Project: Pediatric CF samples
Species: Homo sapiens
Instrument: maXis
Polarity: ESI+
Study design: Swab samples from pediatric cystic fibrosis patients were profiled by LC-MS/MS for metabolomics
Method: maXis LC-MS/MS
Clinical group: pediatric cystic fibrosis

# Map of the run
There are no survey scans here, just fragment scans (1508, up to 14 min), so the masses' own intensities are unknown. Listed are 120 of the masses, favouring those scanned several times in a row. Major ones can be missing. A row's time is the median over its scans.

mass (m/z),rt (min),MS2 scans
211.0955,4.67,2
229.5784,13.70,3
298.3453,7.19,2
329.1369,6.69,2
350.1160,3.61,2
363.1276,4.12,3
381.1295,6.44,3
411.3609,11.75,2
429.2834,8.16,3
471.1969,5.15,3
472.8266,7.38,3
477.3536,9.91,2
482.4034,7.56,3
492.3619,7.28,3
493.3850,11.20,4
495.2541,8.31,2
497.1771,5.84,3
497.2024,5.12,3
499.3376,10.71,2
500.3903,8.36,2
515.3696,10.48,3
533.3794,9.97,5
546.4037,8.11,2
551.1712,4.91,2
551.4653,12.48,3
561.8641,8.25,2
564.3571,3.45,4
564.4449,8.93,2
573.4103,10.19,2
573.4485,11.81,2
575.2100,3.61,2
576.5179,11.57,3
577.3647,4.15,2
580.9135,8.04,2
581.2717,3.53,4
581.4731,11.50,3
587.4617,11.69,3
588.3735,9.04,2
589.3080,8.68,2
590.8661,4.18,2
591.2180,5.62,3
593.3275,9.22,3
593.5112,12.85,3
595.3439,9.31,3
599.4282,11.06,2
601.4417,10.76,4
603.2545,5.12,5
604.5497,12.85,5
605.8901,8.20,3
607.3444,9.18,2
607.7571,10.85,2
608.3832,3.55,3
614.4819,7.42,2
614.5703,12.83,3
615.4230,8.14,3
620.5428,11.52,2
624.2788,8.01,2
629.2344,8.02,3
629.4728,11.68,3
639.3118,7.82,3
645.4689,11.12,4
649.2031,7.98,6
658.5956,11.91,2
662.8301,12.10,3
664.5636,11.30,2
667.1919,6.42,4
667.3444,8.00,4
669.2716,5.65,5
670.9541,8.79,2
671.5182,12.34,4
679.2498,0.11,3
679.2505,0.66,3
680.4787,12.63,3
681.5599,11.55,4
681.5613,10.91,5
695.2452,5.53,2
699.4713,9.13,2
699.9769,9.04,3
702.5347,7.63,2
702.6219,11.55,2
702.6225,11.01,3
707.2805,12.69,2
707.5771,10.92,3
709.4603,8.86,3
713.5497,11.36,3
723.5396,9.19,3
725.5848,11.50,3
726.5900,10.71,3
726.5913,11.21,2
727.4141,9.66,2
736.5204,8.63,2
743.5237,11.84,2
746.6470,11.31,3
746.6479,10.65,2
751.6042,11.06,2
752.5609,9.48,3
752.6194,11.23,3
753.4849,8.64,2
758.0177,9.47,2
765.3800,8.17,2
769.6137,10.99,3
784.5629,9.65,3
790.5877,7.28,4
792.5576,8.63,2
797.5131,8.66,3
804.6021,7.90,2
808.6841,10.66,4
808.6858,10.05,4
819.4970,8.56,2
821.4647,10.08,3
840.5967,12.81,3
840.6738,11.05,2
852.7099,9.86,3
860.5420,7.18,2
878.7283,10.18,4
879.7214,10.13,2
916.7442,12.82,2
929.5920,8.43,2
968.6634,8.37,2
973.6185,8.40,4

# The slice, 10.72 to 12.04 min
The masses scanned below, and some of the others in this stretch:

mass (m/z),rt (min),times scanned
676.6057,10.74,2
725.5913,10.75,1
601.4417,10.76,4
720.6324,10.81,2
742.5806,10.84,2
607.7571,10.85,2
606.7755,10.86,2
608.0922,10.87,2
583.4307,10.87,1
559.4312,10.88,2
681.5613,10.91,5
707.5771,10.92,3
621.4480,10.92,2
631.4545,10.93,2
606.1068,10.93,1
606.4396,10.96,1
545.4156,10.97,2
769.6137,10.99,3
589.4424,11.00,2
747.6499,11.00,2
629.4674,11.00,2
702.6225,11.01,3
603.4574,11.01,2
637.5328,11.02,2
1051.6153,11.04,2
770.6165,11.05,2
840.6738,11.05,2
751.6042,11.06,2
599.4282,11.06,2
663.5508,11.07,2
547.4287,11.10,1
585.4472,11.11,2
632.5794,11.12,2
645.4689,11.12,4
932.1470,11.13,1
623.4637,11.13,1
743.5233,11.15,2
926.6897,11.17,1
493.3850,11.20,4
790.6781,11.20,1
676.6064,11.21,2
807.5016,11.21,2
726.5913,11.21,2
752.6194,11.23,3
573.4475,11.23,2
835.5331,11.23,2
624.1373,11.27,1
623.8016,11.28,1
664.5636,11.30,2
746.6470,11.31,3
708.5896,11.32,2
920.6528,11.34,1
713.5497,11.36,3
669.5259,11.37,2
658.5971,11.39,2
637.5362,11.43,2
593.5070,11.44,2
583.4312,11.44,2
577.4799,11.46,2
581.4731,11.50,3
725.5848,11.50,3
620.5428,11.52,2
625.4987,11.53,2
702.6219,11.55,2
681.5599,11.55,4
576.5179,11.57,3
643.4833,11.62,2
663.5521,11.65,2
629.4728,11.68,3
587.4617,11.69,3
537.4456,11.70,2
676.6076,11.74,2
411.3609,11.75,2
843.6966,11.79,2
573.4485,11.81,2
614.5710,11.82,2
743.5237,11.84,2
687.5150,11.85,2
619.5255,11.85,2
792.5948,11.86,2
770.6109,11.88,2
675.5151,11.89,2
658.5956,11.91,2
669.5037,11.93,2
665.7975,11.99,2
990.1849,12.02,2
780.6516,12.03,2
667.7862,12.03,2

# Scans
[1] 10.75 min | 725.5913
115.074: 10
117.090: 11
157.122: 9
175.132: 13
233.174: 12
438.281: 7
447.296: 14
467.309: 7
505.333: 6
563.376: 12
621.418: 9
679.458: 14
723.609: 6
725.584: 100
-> Tentative composition C41H82NaO8+. Another ion of the same compound would help confirm this.

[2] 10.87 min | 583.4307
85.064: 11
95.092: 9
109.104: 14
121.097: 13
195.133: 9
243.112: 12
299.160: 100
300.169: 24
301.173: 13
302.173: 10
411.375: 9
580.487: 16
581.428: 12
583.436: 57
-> Tentative composition C37H59O5+. This scan alone may not settle the call. Some main peaks are unassigned, so the spectrum may be mixed.

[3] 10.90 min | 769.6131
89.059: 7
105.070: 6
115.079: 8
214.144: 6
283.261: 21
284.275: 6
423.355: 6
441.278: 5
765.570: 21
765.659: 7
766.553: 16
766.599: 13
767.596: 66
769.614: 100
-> Tentative composition C43H86NaO9+. Another ion of the same compound would help confirm this.

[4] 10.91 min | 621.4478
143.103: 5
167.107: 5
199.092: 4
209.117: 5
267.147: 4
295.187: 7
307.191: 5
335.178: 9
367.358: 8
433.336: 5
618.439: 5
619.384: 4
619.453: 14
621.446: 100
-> Tentative composition C38H62NaO5+. Another ion of the same compound would help confirm this.

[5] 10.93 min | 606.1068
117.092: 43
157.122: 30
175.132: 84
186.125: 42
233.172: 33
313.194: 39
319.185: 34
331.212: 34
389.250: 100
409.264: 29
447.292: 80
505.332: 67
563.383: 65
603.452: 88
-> Fragments with one fitting formula: 157.122 C9H17O2+.

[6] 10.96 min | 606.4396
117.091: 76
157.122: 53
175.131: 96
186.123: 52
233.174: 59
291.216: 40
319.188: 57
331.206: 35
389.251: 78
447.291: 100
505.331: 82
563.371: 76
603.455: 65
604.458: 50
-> Fragments with one fitting formula: 157.122 C9H17O2+, 117.091 C6H13O2+.

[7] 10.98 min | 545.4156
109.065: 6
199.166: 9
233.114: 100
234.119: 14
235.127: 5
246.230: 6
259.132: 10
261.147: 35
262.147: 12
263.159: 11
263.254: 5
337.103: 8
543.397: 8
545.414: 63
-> C32H58NaO5+; most likely C32H58O5 as [M+Na]+. No structure assigned. This scan alone may not settle the call. (p = 0.77).
Fragment ions: 109.065 C7H9O+ | 233.114 C12H18NaO3+ | 545.414 C32H58NaO5+ (precursor)

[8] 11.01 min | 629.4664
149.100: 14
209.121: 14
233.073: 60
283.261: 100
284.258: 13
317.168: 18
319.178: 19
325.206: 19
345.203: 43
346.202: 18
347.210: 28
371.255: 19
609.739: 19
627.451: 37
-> Unassigned.

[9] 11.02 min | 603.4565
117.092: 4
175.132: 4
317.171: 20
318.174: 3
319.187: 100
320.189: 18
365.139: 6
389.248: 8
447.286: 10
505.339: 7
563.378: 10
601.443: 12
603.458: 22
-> Tentative composition C35H64NaO6+. (p = 0.60).
Chance of each structure for C35H64O6 [M+Na]+: 0.10 Giganin, CCCCCCCCCCCCCCC(O)C(O)CCC=CCCC(O)CCCCCC(O)CC1=CC(C)OC1=O | 0.05 Murisolin, CCCCCCCCCCCCC(O)C1CCC(C(O)CCCCCCCCCCC(O)CC2=CC(C)OC2=O)O1 | 0.04 CCCCCCCCCCCCCCC(O)C1CC(O)C(CCCCCCCCCC(O)CC2=CC(C)OC2=O)O1 | 0.04 Corossoline, CCCCCCCCCCCCC(O)C1CCC(C(O)CCCCC(O)CCCCCCCC2=CC(C)OC2=O)O1 | 0.03 Longifolicin, CCCCCCCCCCCCCCC(O)C1CCC(C(O)CCC(O)CCCCCCCC2=CC(C)OC2=O)O1 | 0.74 something else
Fragment ions: 317.171 C17H26NaO4+ | 319.187 C17H28NaO4+ | 603.458 C35H64NaO6+ (precursor)

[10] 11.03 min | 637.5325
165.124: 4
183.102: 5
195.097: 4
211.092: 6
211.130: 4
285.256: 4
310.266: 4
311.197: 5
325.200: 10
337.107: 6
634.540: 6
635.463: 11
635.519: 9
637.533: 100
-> No annotation.

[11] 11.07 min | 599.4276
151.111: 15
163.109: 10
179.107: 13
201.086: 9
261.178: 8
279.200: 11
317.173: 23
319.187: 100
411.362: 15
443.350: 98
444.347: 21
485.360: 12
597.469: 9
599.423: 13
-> Tentative composition C37H59O6+. This scan alone may not settle the call. (p = 0.70).
Chance of each structure for C37H58O6 [M+H]+: 0.24 Hericenone G, CCCCCCCCCCCCCCCCCC(=O)OCc1cc(OC)c2c(c1C=O)OC(C)(CC(=O)C=C(C)C)CC2 | 0.20 Hericenone D, CCCCCCCCCCCCCCCCCC(=O)OCc1cc(OC)c(CC=C(C)CC(=O)C=C(C)C)c(O)c1C=O | 0.56 something else
Fragment ions: 151.111 C10H15O+ | 179.107 C11H15O2+ | 317.173 C19H25O4+ | 411.362 C29H47O+ | 443.350 C29H47O3+ | 485.360 C31H49O4+ | 599.423 C37H59O6+ (precursor)

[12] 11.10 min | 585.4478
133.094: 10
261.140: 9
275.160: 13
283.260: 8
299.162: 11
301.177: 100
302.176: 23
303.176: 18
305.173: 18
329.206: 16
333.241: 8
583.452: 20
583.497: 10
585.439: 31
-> Tentative composition C37H61O5+. This scan alone may not settle the call. Some main peaks are unassigned, so the spectrum may be mixed.

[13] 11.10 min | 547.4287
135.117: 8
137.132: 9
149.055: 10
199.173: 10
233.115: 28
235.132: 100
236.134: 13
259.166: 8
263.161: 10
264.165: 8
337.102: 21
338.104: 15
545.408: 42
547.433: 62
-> Fragments with one fitting formula: 137.132 C10H17+, 135.117 C10H15+.

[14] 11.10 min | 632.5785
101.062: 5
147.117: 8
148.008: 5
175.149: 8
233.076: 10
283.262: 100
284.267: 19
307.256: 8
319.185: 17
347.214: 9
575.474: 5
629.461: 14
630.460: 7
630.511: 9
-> [M+NH4]+ of C37H74O6; a weak lead is CCCCCCCCCCCCCCCC(=O)OCCOCCOCCOCCOCCCCCCCCCCCCC or something close to it. (p = 0.51). Likely class: Fatty Acyls. This scan alone may not settle the call.
Chance of each structure for C37H74O6 [M+NH4]+: 0.36 CCCCCCCCCCCCCCCC(=O)OCCOCCOCCOCCOCCCCCCCCCCCCC | 0.64 something else
Fragment ions: 147.117 C11H15+ | 283.262 C18H35O2+

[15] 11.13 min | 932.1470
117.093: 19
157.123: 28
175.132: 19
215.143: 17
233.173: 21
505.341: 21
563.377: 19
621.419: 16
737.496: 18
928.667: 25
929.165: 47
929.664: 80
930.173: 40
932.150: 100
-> Unknown.

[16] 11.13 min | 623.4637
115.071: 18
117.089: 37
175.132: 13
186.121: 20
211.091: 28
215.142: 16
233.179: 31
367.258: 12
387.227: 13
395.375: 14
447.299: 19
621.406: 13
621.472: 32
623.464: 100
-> Tentative composition C38H64NaO5+. Another ion of the same compound would help confirm this.

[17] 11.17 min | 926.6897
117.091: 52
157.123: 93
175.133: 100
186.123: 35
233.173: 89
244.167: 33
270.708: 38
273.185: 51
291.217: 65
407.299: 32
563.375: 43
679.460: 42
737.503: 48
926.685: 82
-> Fragments with one fitting formula: 157.123 C9H17O2+.

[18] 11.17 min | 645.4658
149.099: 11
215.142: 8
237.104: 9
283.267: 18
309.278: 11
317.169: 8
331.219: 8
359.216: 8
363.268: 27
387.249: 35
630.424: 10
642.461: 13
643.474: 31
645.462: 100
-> Not annotated.

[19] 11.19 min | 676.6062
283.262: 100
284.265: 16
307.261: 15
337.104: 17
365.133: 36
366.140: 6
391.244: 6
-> [M+NH4]+ of C39H78O7; probably CCCCCCCCCCCCCCCC(=O)OCCOCCOCCOCCOCCOCCCCCCCCCCCCC or a near isomer. (p = 0.72).
Fragment ions: 283.262 C18H35O2+

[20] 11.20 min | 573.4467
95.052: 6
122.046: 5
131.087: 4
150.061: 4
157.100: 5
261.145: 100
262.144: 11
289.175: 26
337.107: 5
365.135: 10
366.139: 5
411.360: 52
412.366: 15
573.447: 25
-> Tentative composition C36H61O5+. This scan alone may not settle the call. Some main peaks are unassigned, so the spectrum may be mixed.

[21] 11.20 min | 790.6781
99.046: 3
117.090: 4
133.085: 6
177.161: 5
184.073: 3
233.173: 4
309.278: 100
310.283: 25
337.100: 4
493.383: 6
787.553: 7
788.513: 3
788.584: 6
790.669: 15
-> Tentative composition C45H92NO9+. This scan alone may not settle the call. (p = 0.72).
Chance of each structure for C45H88O9 [M+NH4]+: 0.13 CCCCCCCCC=CCCCCCCCC(=O)OCCOCCOCCOCCOCCOCCOCCOCCCCCCCCCCCCC (in silico) | 0.87 something else
Fragment ions: 309.278 C20H37O2+ | 790.669 C45H92NO9+ (precursor)

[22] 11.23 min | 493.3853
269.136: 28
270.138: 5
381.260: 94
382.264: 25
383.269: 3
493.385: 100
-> C28H54NaO5+; most likely C28H54O5 as [M+Na]+. No structure assigned. (p = 0.84).
Chance of each structure for C28H54O5 [M+Na]+: 0.21 2-ethylhexyl 6-[6-(2-ethylhexoxy)-6-oxohexoxy]hexanoate, CCCCC(CC)COC(=O)CCCCCOCCCCCC(=O)OCC(CC)CCCC | 0.03 CCCCC(CC)COC(=O)CC(OCC(CC)CCCC)C(=O)OCC(CC)CCCC (in silico) | 0.76 something else
Fragment ions: 269.136 C12H22NaO5+ | 381.260 C20H38NaO5+ | 493.385 C28H54NaO5+ (precursor)

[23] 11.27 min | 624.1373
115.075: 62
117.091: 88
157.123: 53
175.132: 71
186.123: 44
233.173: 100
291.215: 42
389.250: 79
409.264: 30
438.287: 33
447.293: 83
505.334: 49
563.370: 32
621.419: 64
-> Fragments with one fitting formula: 117.091 C6H13O2+, 115.075 C6H11O2+.

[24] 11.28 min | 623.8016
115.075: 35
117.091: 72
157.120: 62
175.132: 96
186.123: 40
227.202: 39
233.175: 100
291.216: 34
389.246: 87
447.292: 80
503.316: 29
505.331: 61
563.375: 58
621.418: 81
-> Fragments with one fitting formula: 117.091 C6H13O2+, 115.075 C6H11O2+.

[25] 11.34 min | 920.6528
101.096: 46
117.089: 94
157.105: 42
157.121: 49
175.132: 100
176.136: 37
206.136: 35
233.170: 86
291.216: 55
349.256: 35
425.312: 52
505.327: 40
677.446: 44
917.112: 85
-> Fragments with one fitting formula: 101.096 C6H13O+.

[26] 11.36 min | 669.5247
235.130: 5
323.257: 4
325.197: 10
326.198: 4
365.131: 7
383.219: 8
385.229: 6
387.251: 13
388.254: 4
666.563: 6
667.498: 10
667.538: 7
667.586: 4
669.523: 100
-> No confident match or formula.

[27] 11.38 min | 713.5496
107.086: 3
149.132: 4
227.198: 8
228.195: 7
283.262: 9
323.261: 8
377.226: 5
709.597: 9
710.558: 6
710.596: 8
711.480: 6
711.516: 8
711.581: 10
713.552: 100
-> Fragments with one fitting formula: 149.132 C11H17+, 107.086 C8H11+.

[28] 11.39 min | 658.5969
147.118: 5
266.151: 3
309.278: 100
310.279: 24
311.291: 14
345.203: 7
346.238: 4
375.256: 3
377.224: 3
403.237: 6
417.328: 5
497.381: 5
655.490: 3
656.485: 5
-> Tentative composition C39H80NO6+. (p = 0.59).
Chance of each structure for C39H76O6 [M+NH4]+: 0.15 CCCCCCCCC=CCCCCCCCC(=O)OCCOCCOCCOCCOCCCCCCCCCCCCC (in silico) | 0.85 something else
Fragment ions: 309.278 C20H37O2+

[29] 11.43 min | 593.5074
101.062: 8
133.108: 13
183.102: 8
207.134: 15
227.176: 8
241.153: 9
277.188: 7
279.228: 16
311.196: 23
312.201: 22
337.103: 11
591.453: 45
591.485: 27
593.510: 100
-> Tentative composition C35H70NaO5+. Another ion of the same compound would help confirm this.

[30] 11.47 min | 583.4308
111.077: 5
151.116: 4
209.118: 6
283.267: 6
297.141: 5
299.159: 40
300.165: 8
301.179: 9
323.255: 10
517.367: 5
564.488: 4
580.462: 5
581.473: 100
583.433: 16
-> Tentative composition C35H60NaO5+. Another ion of the same compound would help confirm this. Some main peaks are unassigned, so the spectrum may be mixed.

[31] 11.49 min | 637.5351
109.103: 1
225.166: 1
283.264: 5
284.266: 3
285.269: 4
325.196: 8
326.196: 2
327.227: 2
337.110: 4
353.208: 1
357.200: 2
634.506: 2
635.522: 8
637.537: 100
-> Tentative composition C39H73O6+. This scan alone may not settle the call.

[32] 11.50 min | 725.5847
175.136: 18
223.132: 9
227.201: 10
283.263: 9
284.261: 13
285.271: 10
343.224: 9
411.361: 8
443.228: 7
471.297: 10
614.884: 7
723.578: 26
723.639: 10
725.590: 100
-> No confident match or formula.

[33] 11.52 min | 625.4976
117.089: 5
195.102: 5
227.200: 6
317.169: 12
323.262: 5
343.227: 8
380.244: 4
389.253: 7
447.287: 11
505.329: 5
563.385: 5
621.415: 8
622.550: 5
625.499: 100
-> Tentative composition C35H70NaO7+. Another ion of the same compound would help confirm this.

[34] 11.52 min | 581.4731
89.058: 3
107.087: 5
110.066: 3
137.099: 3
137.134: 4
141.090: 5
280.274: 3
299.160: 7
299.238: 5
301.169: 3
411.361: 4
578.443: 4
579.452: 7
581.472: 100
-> Tentative composition C33H66NaO6+. Another ion of the same compound would help confirm this.

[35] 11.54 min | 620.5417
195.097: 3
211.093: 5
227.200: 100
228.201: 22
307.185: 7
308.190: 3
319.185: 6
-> [M+NH4]+ of C35H70O7; a weak lead is CCCCCCCCCCCCCOCCOCCOCCOCCOCCOC(=O)CCCCCCCCCCC or something close to it. (p = 0.56).
Fragment ions: 227.200 C14H27O2+

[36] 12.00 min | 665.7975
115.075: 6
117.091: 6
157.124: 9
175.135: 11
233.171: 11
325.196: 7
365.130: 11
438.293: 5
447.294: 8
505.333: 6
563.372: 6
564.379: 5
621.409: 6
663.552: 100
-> Fragments with one fitting formula: 117.091 C6H13O2+, 115.075 C6H11O2+.

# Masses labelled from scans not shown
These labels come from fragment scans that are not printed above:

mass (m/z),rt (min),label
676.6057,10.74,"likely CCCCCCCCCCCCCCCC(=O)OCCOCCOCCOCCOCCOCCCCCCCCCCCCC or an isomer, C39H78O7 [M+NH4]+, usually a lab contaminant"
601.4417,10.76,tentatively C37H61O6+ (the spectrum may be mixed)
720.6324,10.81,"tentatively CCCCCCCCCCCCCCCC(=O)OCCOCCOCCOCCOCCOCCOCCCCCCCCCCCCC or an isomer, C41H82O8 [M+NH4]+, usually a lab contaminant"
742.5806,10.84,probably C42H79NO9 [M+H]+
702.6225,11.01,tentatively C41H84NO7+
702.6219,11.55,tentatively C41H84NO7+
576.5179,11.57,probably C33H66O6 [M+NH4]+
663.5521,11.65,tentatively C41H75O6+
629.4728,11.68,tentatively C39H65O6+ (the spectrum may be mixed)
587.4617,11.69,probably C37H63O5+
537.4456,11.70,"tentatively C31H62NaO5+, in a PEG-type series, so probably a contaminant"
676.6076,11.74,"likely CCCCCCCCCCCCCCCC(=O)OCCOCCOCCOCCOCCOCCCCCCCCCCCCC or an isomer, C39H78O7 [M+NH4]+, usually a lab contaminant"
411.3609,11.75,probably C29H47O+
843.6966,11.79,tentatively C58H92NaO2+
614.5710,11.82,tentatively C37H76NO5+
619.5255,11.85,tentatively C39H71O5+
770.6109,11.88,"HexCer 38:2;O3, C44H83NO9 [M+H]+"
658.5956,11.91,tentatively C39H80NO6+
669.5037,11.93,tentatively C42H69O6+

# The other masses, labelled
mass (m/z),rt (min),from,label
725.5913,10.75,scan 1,tentatively C41H82NaO8+
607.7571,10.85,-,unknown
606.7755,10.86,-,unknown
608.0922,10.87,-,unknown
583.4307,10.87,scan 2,tentatively C37H59O5+ (the spectrum may be mixed)
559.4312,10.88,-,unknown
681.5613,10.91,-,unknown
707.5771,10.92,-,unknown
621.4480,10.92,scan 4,tentatively C38H62NaO5+
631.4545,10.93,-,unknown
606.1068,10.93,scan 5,unknown
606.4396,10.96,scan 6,unknown
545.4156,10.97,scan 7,probably C32H58O5 [M+Na]+
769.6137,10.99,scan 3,tentatively C43H86NaO9+
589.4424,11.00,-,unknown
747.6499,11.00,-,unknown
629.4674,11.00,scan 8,unknown
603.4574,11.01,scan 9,tentatively C35H64NaO6+
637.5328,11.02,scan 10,unknown
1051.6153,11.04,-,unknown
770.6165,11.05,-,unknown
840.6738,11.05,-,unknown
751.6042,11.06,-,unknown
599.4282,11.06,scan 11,tentatively C37H59O6+
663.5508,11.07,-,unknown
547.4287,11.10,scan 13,unknown
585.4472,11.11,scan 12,tentatively C37H61O5+ (the spectrum may be mixed)
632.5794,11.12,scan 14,"tentatively CCCCCCCCCCCCCCCC(=O)OCCOCCOCCOCCOCCCCCCCCCCCCC or an isomer, C37H74O6 [M+NH4]+, usually a lab contaminant"
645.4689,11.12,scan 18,unknown
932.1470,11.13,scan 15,unknown
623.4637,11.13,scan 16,tentatively C38H64NaO5+
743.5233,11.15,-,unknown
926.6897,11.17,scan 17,unknown
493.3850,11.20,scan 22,probably C28H54O5 [M+Na]+
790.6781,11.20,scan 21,tentatively C45H92NO9+
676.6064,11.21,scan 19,"likely CCCCCCCCCCCCCCCC(=O)OCCOCCOCCOCCOCCOCCCCCCCCCCCCC or an isomer, C39H78O7 [M+NH4]+, usually a lab contaminant"
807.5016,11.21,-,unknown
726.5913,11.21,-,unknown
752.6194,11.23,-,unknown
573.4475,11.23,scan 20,tentatively C36H61O5+ (the spectrum may be mixed)
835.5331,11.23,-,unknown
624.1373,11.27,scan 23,unknown
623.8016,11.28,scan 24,unknown
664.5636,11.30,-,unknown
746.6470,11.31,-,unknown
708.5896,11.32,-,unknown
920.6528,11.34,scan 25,unknown
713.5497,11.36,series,"probably an ethoxylated polymer, in a series 44.026 Da apart in neutral mass"
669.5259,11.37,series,"probably an ethoxylated polymer, in a series 44.026 Da apart in neutral mass"
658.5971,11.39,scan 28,tentatively C39H80NO6+
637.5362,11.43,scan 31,tentatively C39H73O6+
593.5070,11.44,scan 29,tentatively C35H70NaO5+
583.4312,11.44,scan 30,tentatively C35H60NaO5+ (the spectrum may be mixed)
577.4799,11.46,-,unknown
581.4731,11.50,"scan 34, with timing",probably [M+Na]+ of the molecule that gives 576.5179 (C33H66O6)
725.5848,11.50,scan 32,unknown
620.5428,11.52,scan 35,"tentatively CCCCCCCCCCCCCOCCOCCOCCOCCOCCOC(=O)CCCCCCCCCCC or an isomer, C35H70O7 [M+NH4]+, usually a lab contaminant"
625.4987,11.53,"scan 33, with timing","probably [M+Na]+ of the molecule that gives 620.5428 (C35H70O7), usually a lab contaminant"
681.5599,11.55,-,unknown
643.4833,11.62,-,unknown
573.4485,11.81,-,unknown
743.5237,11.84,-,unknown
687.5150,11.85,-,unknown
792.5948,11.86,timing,probably [M+Na]+ of the molecule that gives 770.6109 (HexCer 38:2;O3)
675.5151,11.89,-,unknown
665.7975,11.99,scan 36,unknown
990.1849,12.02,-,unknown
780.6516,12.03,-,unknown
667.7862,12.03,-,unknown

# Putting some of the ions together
- At 11.52 min, 2 masses probably come from one molecule, tentatively CCCCCCCCCCCCCOCCOCCOCCOCCOCCOC(=O)CCCCCCCCCCC or an isomer (C35H70O7), usually a lab contaminant: 620.5428 [M+NH4]+ and 625.4987 [M+Na]+.
- At 11.57 min, 2 masses probably come from one molecule, C33H66O6: 576.5179 [M+NH4]+ and 581.4731 [M+Na]+.
- At 11.88 min, 2 masses probably come from one molecule, HexCer 38:2;O3 (C44H83NO9): 770.6109 [M+H]+ and 792.5948 [M+Na]+.